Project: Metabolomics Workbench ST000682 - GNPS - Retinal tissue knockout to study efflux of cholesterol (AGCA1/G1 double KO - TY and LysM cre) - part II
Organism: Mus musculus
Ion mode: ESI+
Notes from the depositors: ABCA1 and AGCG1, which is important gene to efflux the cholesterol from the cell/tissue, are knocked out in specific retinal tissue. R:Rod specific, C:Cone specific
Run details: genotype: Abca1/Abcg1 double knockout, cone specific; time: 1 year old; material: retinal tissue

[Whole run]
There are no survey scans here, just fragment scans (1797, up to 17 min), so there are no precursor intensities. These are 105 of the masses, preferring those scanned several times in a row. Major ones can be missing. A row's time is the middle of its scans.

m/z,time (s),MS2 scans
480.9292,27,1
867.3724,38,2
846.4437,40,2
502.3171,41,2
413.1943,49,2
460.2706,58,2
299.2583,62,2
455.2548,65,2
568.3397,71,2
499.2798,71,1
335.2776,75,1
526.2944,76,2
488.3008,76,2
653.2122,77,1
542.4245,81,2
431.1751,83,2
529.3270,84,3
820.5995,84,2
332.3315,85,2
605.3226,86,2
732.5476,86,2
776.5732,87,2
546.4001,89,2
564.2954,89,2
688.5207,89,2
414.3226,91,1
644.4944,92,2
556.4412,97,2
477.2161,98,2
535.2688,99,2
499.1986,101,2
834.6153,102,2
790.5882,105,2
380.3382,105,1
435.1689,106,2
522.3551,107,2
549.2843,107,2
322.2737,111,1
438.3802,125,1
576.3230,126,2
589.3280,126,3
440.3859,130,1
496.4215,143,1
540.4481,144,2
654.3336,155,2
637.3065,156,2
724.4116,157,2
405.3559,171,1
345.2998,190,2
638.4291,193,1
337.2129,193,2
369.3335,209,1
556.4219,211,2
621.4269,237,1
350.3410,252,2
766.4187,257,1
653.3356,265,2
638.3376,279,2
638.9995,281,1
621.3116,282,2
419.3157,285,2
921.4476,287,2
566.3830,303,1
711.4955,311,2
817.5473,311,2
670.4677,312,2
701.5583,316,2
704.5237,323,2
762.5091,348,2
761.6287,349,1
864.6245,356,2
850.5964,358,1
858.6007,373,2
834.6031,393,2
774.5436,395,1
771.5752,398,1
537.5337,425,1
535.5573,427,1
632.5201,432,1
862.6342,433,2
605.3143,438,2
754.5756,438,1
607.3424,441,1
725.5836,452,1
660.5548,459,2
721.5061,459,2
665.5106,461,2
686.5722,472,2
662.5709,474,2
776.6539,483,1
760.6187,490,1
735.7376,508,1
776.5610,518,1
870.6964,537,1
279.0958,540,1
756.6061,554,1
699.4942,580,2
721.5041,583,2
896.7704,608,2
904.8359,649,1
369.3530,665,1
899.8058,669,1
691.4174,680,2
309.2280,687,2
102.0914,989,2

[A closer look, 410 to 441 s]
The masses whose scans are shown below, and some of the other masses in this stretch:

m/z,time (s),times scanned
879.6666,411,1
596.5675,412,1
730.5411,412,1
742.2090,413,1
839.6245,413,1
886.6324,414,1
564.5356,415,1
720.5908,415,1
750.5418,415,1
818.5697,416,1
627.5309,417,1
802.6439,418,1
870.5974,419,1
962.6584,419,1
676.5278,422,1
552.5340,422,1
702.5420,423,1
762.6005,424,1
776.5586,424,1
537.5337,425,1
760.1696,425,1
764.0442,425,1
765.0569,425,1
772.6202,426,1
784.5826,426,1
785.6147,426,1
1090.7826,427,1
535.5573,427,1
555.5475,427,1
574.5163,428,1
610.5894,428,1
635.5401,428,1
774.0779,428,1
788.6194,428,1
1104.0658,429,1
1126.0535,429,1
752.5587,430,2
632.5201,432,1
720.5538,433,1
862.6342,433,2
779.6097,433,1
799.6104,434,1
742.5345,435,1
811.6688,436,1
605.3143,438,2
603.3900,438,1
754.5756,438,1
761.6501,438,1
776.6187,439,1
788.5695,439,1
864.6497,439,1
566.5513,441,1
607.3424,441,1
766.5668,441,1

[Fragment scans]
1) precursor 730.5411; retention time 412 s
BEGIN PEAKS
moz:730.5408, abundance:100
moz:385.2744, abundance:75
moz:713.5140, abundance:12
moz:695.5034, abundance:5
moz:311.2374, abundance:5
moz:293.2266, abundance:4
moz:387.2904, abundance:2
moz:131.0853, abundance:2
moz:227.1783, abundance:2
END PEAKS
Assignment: DG 22:6_22:6, C47H68O5, [M+NH4]+; diacylglycerol by its class-specific fragments.
Peak formulas, by exact mass:
m/z 293.2266 C22H29+
m/z 311.2374 C22H31O+
m/z 385.2744 C25H37O3+
m/z 695.5034 C47H67O4+ (loss of H2O + NH3)
m/z 713.5140 C47H69O5+ (loss of NH3)
m/z 730.5408 precursor

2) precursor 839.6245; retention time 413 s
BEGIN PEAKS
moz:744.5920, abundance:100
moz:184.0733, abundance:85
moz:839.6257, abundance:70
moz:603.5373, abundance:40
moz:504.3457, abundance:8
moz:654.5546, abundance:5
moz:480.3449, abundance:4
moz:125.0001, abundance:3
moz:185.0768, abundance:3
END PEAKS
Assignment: Ion formula probably C47H88N2O8P+.
Peak formulas, by exact mass:
m/z 184.0733 C5H15NO4P+
m/z 480.3449 C24H51NO6P+
m/z 504.3457 C26H51NO6P+
m/z 744.5920 C42H83NO7P+ (loss of C5H5NO)
m/z 839.6257 precursor

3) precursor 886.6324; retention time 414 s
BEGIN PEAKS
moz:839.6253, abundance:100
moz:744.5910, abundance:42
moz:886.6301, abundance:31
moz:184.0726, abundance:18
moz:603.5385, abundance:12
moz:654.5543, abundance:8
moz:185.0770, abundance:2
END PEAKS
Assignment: Ion formula probably C52H89NO8P+.

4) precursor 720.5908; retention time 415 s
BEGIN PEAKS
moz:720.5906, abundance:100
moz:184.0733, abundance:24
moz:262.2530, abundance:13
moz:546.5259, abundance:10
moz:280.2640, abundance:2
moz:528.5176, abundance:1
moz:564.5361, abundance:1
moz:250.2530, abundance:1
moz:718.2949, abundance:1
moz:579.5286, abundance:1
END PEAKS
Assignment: Level 3: PC O-32:0 | C40H82NO7P | [M+H]+.
Peak formulas, by exact mass:
m/z 184.0733 C5H15NO4P+
m/z 250.2530 C17H32N+
m/z 262.2530 C18H32N+
m/z 280.2640 C18H34NO+
m/z 564.5361 C36H70NO3+
m/z 720.5906 precursor

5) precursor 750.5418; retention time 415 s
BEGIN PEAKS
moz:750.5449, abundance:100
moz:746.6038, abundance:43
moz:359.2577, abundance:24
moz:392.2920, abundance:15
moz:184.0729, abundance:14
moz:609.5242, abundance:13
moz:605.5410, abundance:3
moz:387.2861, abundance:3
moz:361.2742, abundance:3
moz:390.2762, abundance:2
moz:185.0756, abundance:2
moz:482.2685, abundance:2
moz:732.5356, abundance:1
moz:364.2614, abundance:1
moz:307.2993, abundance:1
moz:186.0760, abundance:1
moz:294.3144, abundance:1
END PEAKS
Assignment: Ion formula probably C43H77NO7P+. Class: Glycerophospholipids. This scan alone may not settle the call.
Peak formulas, by exact mass:
m/z 184.0729 C5H15NO4P+
m/z 359.2577 C23H35O3+
m/z 361.2742 C23H37O3+
m/z 390.2762 C20H41NO4P+
m/z 392.2920 C20H43NO4P+
m/z 482.2685 C25H41NO6P+
m/z 609.5242 C41H69O3+ (loss of C2H8NO4P)
m/z 750.5449 precursor

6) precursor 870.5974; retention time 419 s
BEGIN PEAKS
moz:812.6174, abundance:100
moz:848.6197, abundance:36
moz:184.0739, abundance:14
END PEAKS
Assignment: Ion formula probably C49H86NNaO8P+. This ion alone may not settle the call.

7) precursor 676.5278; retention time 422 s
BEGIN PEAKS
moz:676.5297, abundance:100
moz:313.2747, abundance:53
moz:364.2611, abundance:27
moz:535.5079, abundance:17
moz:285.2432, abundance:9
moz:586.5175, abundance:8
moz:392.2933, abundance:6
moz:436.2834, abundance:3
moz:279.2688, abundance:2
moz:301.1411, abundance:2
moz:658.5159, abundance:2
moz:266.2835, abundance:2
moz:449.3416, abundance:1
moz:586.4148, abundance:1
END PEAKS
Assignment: Level 3: C37H74NO7P | [M+H]+ | PE O-32:1 or isomer. Belongs to ether phosphatidylethanolamine.
Peak formulas, by exact mass:
m/z 266.2835 C18H36N+
m/z 285.2432 C17H33O3+
m/z 313.2747 C19H37O3+
m/z 364.2611 C18H39NO4P+
m/z 392.2933 C20H43NO4P+
m/z 676.5297 precursor

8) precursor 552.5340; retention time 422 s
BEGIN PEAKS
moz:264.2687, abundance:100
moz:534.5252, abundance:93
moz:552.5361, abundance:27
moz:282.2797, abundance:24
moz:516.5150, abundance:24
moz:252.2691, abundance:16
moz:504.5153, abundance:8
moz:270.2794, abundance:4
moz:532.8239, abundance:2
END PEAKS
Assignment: Fragments are those of a ceramide. Mass fits Cer 18:1;O2/17:0, C35H69NO3, as [M+H]+.
Peak formulas, by exact mass:
m/z 252.2691 C17H34N+
m/z 264.2687 C18H34N+
m/z 282.2797 C18H36NO+
m/z 504.5153 C34H66NO+ (loss of CH4O2)
m/z 516.5150 C35H66NO+ (loss of 2 H2O)
m/z 534.5252 C35H68NO2+ (loss of H2O)
m/z 552.5361 precursor

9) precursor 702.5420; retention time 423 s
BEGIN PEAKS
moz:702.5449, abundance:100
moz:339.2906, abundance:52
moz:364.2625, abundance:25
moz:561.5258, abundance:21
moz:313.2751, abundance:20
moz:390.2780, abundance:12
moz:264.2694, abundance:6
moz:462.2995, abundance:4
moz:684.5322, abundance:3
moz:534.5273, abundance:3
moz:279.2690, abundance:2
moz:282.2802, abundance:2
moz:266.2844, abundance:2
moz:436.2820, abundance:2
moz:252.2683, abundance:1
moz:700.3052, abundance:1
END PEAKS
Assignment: Likely formula C39H76NO7P ([M+H]+, ion C39H77NO7P+). Class: Glycerophospholipids.
Peak formulas, by exact mass:
m/z 264.2694 C18H34N+
m/z 279.2690 C19H35O+
m/z 313.2751 C19H37O3+
m/z 339.2906 C21H39O3+
m/z 390.2780 C20H41NO4P+
m/z 462.2995 C23H45NO6P+
m/z 534.5273 C35H68NO2+ (loss of C4H9O5P)
m/z 561.5258 C37H69O3+ (loss of C2H8NO4P)
m/z 684.5322 C39H75NO6P+ (loss of H2O)
m/z 702.5449 precursor

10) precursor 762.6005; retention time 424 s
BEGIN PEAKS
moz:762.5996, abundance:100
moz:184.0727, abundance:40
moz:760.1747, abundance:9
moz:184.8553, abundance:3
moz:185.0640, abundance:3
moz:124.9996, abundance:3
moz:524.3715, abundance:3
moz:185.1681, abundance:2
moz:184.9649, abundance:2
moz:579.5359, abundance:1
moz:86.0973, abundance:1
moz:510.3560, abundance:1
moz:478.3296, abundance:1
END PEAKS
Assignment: phosphatidylcholine; PC 34:0; C42H84NO8P; [M+H]+.
Peak formulas, by exact mass:
m/z 124.9996 C2H6O4P+
m/z 184.0727 C5H15NO4P+
m/z 524.3715 C26H55NO7P+
m/z 762.5996 precursor

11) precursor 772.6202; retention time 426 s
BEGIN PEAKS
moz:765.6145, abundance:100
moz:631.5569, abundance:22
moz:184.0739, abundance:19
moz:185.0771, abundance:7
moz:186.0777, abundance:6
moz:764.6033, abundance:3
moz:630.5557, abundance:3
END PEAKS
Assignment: Ion formula probably C44H87NO7P+. Some main peaks are unassigned, so the spectrum may be mixed.

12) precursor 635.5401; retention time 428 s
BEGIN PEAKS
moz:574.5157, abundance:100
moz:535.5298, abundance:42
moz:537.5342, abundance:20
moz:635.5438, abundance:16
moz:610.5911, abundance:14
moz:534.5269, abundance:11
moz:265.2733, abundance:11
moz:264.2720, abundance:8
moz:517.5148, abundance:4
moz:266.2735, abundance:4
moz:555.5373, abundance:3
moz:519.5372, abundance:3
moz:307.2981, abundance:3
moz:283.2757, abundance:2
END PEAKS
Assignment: Reads as inorganic or metal-containing ion.

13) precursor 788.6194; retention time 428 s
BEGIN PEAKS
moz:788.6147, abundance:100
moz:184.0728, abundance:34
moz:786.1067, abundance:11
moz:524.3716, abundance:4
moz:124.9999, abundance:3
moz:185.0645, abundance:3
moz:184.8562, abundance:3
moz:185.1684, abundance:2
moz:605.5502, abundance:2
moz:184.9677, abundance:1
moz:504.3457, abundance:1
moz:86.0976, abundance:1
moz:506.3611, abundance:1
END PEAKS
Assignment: Level 3: PC 36:1 | C44H86NO8P | [M+H]+.
Peak formulas, by exact mass:
m/z 124.9999 C2H6O4P+
m/z 184.0728 C5H15NO4P+
m/z 524.3716 C26H55NO7P+
m/z 605.5502 C39H73O4+ (loss of C5H14NO4P)
m/z 788.6147 precursor

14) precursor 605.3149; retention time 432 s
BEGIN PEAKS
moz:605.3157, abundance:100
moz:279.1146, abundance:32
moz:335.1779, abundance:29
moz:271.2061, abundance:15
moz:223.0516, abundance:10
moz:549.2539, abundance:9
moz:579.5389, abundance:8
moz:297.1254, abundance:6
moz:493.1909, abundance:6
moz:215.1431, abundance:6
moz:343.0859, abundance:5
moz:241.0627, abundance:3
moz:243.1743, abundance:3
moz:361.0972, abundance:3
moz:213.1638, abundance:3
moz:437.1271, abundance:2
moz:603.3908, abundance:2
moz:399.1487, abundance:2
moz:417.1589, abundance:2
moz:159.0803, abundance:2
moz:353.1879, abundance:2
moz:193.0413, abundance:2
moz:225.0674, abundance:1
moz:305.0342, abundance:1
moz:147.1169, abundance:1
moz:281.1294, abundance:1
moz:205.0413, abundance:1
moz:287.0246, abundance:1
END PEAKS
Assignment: Tentative: Bis (2,4-di-tert-butylphenyl) pentaerythritol diphosphite (C33H50O6P2, [M+H]+), C12(COP(Oc3ccc(C(C)(C)C)cc3C(C)(C)C)OC1)COP(Oc1ccc(C(C)(C)C)cc1C(C)(C)C)OC2, or a close isomer.
Peak formulas, by exact mass:
m/z 159.0803 C11H11O+
m/z 213.1638 C16H21+
m/z 215.1431 C15H19O+
m/z 223.0516 C11H12O3P+
m/z 243.1743 C17H23O+
m/z 271.2061 C19H27O+
m/z 279.1146 C15H20O3P+
m/z 335.1779 C19H28O3P+
m/z 605.3157 precursor

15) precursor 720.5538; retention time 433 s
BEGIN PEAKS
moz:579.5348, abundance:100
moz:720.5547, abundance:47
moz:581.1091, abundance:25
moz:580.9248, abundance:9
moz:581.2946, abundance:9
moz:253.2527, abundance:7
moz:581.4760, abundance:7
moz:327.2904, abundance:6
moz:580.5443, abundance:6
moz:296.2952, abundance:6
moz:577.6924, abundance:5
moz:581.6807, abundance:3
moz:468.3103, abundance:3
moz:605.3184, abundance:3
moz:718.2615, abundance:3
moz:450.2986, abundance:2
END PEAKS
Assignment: Lipid: PE 34:0 (C39H78NO8P, [M+H]+).
Peak formulas, by exact mass:
m/z 253.2527 C17H33O+
m/z 296.2952 C19H38NO+
m/z 327.2904 C20H39O3+
m/z 579.5348 C37H71O4+ (loss of C2H8NO4P)
m/z 720.5547 precursor

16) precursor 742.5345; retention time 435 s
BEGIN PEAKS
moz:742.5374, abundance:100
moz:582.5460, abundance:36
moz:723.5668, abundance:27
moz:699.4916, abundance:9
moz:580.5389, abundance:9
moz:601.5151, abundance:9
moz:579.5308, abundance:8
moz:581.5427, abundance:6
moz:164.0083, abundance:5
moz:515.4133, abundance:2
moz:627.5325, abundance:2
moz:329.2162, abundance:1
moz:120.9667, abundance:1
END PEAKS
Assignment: Appears at about the same time as scan 15, and together they fit one molecule, C39H78NO8P, as [M+H]+ there and [M+Na]+ here. The ion is then C39H78NNaO8P+.
Peak formulas, by exact mass:
m/z 164.0083 C2H8NNaO4P+
m/z 579.5308 C35H72NaO4+ (loss of C4H6NO4P)
m/z 582.5460 C36H72NO4+ (loss of C3H6NaO4P)
m/z 601.5151 C37H70NaO4+ (loss of C2H8NO4P)
m/z 699.4916 C37H73NaO8P+ (loss of C2H5N)
m/z 742.5374 precursor

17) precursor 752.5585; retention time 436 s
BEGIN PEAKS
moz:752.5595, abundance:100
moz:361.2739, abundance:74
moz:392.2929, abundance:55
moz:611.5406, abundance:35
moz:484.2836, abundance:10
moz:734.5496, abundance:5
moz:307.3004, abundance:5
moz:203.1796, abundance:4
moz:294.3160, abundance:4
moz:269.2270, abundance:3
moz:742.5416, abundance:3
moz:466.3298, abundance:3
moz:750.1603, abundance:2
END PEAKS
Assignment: [M+H]+ of PE O-38:5, C43H78NO7P.
Peak formulas, by exact mass:
m/z 203.1796 C15H23+
m/z 269.2270 C20H29+
m/z 294.3160 C20H40N+
m/z 307.3004 C21H39O+
m/z 361.2739 C23H37O3+
m/z 484.2836 C25H43NO6P+
m/z 611.5406 C41H71O3+ (loss of C2H8NO4P)
m/z 734.5496 C43H77NO6P+ (loss of H2O)
m/z 752.5595 precursor

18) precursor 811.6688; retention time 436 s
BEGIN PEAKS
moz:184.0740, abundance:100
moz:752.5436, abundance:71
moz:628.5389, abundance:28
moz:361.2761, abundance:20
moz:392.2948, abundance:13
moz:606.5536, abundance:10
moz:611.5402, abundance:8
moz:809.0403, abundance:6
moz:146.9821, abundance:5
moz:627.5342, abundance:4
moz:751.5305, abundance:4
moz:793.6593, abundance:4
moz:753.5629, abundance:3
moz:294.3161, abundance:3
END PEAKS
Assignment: Likely formula C47H91N2O6P ([M+H]+, ion C47H92N2O6P+). Class: Sphingolipids.
Peak formulas, by exact mass:
m/z 184.0740 C5H15NO4P+
m/z 793.6593 C47H90N2O5P+ (loss of H2O)

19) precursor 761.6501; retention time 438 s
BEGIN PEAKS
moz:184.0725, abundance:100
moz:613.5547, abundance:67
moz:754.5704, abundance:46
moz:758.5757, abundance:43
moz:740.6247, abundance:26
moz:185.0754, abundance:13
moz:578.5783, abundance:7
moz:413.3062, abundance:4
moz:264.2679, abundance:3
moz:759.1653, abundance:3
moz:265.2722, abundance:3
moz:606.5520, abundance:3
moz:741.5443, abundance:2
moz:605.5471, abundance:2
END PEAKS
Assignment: [M+H]+ of SM 38:0;O2, C43H89N2O6P (rule-based lipid annotation).
Peak formulas, by exact mass:
m/z 184.0725 C5H15NO4P+

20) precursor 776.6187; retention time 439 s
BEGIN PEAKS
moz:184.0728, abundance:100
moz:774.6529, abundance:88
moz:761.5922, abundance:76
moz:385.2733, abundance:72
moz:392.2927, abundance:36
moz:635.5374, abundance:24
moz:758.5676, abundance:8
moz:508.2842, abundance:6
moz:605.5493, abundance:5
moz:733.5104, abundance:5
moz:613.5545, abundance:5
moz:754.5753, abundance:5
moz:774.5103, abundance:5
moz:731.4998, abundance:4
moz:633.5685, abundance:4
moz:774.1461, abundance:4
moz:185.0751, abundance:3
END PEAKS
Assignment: Level 3: PC 35:0 | C43H86NO8P | [M+H]+.
Peak formulas, by exact mass:
m/z 184.0728 C5H15NO4P+
m/z 605.5493 C39H73O4+
m/z 613.5545 C41H73O3+
m/z 635.5374 C36H76O6P+ (loss of C7H11NO2)

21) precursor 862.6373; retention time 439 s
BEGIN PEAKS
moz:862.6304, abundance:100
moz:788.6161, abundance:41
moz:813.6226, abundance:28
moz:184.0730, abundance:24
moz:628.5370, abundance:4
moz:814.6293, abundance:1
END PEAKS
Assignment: [M+H]+ of PC 42:6, C50H88NO8P (rule-based lipid annotation). Only the total of carbons and double bonds is known.
Peak formulas, by exact mass:
m/z 184.0730 C5H15NO4P+
m/z 862.6304 precursor

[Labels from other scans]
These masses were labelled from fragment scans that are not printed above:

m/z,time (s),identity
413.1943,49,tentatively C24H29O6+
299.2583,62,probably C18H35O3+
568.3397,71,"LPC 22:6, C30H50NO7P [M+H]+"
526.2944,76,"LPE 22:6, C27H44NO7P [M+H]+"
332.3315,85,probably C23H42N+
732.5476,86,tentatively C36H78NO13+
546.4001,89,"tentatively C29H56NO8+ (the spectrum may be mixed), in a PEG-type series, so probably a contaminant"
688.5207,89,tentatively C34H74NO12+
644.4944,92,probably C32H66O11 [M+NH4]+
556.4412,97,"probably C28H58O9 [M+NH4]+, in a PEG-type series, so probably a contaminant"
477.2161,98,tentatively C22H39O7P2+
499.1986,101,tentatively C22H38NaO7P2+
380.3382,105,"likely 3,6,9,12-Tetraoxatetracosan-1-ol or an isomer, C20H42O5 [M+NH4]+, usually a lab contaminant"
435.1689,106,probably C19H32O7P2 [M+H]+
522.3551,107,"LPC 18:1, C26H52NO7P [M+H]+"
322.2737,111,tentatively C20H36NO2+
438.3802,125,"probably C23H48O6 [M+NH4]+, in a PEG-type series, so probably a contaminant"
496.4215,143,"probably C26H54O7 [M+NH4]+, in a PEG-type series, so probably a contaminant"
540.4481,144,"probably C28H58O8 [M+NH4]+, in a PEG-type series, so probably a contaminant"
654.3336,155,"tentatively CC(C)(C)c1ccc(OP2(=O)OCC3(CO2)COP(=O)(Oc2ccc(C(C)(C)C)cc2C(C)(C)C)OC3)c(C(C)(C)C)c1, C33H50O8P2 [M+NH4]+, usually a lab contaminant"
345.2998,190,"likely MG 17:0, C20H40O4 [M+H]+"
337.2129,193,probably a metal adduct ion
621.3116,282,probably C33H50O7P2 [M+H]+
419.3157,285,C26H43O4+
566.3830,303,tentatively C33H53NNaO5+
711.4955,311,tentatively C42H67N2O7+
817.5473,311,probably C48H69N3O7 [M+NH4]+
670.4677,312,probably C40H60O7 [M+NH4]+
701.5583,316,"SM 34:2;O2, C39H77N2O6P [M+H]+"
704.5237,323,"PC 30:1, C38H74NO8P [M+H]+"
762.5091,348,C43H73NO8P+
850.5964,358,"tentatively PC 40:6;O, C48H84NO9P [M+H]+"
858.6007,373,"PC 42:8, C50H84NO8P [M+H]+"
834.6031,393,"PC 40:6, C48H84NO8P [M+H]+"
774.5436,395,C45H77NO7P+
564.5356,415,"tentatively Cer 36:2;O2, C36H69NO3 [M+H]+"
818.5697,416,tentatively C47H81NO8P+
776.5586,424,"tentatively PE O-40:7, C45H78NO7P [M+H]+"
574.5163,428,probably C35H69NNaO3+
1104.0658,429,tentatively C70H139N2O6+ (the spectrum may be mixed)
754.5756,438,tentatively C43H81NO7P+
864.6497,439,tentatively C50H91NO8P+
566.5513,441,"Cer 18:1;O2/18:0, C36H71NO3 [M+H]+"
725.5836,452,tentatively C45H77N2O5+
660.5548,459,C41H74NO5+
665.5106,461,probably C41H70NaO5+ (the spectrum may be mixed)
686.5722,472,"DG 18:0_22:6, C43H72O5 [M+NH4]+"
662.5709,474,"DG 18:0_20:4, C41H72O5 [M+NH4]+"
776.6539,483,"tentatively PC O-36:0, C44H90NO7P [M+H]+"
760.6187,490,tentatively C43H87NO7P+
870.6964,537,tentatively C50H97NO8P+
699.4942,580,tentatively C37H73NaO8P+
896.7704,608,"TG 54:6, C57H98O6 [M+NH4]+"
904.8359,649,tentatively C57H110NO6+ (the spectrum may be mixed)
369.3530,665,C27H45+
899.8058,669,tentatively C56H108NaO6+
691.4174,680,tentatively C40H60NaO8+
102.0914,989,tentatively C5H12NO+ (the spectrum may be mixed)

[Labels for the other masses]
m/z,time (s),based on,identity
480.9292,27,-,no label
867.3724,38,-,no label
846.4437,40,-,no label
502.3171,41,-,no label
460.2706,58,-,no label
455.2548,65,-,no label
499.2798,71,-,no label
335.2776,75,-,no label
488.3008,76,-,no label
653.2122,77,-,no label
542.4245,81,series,"likely a PEG-type polymer or detergent, in a series 44.026 Da apart in neutral mass"
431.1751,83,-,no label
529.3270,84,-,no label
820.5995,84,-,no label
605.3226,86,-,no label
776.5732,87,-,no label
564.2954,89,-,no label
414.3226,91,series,"likely a PEG-type polymer or detergent, in a series 44.026 Da apart in neutral mass"
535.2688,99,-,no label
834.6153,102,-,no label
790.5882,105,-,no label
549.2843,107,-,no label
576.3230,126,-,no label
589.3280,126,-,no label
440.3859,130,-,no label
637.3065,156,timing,"probably [M+H]+ of the molecule that gives 654.3336 (C33H50O8P2), usually a lab contaminant"
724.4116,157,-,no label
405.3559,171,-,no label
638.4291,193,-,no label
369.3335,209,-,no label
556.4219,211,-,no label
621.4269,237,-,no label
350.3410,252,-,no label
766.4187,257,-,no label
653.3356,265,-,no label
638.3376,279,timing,probably [M+NH4]+ of the molecule that gives 621.3116 (C33H50O7P2)
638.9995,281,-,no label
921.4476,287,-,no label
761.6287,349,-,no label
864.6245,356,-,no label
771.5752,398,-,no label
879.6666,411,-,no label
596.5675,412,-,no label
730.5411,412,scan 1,"DG 22:6_22:6, C47H68O5 [M+NH4]+"
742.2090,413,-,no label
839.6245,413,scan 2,tentatively C47H88N2O8P+
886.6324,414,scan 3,tentatively C52H89NO8P+
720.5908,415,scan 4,"PC O-32:0, C40H82NO7P [M+H]+"
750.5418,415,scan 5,tentatively C43H77NO7P+
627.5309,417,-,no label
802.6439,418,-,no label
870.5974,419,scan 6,tentatively C49H86NNaO8P+
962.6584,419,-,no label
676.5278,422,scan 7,"tentatively PE O-32:1 or an isomer, C37H74NO7P [M+H]+"
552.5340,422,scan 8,"Cer 18:1;O2/17:0, C35H69NO3 [M+H]+"
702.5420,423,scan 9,probably C39H76NO7P [M+H]+
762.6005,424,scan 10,"PC 34:0, C42H84NO8P [M+H]+"
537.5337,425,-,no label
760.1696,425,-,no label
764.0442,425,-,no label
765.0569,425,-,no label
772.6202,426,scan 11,tentatively C44H87NO7P+ (the spectrum may be mixed)
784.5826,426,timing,probably [M+Na]+ of the molecule that gives 762.6005 (PC 34:0)
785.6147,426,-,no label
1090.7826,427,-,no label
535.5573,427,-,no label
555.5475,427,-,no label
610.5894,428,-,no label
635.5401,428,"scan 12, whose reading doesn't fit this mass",no label
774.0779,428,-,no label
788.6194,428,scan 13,"PC 36:1, C44H86NO8P [M+H]+"
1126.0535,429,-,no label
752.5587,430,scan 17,"PE O-38:5, C43H78NO7P [M+H]+"
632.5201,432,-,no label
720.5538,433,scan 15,"PE 34:0, C39H78NO8P [M+H]+"
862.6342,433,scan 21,"PC 42:6, C50H88NO8P [M+H]+"
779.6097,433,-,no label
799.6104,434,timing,probably [M+K]+ of the molecule that gives 761.6501 (SM 38:0;O2)
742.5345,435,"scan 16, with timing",probably [M+Na]+ of the molecule that gives 720.5538 (PE 34:0)
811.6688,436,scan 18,probably C47H91N2O6P [M+H]+
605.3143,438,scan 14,"tentatively Bis (2,4-di-tert-butylphenyl) pentaerythritol diphosphite or an isomer, C33H50O6P2 [M+H]+, usually a lab contaminant"
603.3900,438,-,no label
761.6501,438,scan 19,"SM 38:0;O2, C43H89N2O6P [M+H]+"
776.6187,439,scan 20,"PC 35:0, C43H86NO8P [M+H]+"
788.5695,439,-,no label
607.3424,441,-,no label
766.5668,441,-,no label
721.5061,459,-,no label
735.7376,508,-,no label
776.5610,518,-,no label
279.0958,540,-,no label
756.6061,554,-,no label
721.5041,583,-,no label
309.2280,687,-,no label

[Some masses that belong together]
- At 155 s, 2 masses probably come from one molecule, tentatively CC(C)(C)c1ccc(OP2(=O)OCC3(CO2)COP(=O)(Oc2ccc(C(C)(C)C)cc2C(C)(C)C)OC3)c(C(C)(C)C)c1 (C33H50O8P2), usually a lab contaminant: 654.3336 [M+NH4]+ and 637.3065 [M+H]+.
- At 282 s, 2 masses probably come from one molecule, C33H50O7P2: 621.3116 [M+H]+ and 638.3376 [M+NH4]+.
- At 424 s, 2 masses probably come from one molecule, PC 34:0 (C42H84NO8P): 762.6005 [M+H]+ and 784.5826 [M+Na]+.
- At 433 s, 2 masses probably come from one molecule, PE 34:0 (C39H78NO8P): 720.5538 [M+H]+ and 742.5345 [M+Na]+.
- At 438 s, 2 masses probably come from one molecule, SM 38:0;O2 (C43H89N2O6P): 761.6501 [M+H]+ and 799.6104 [M+K]+.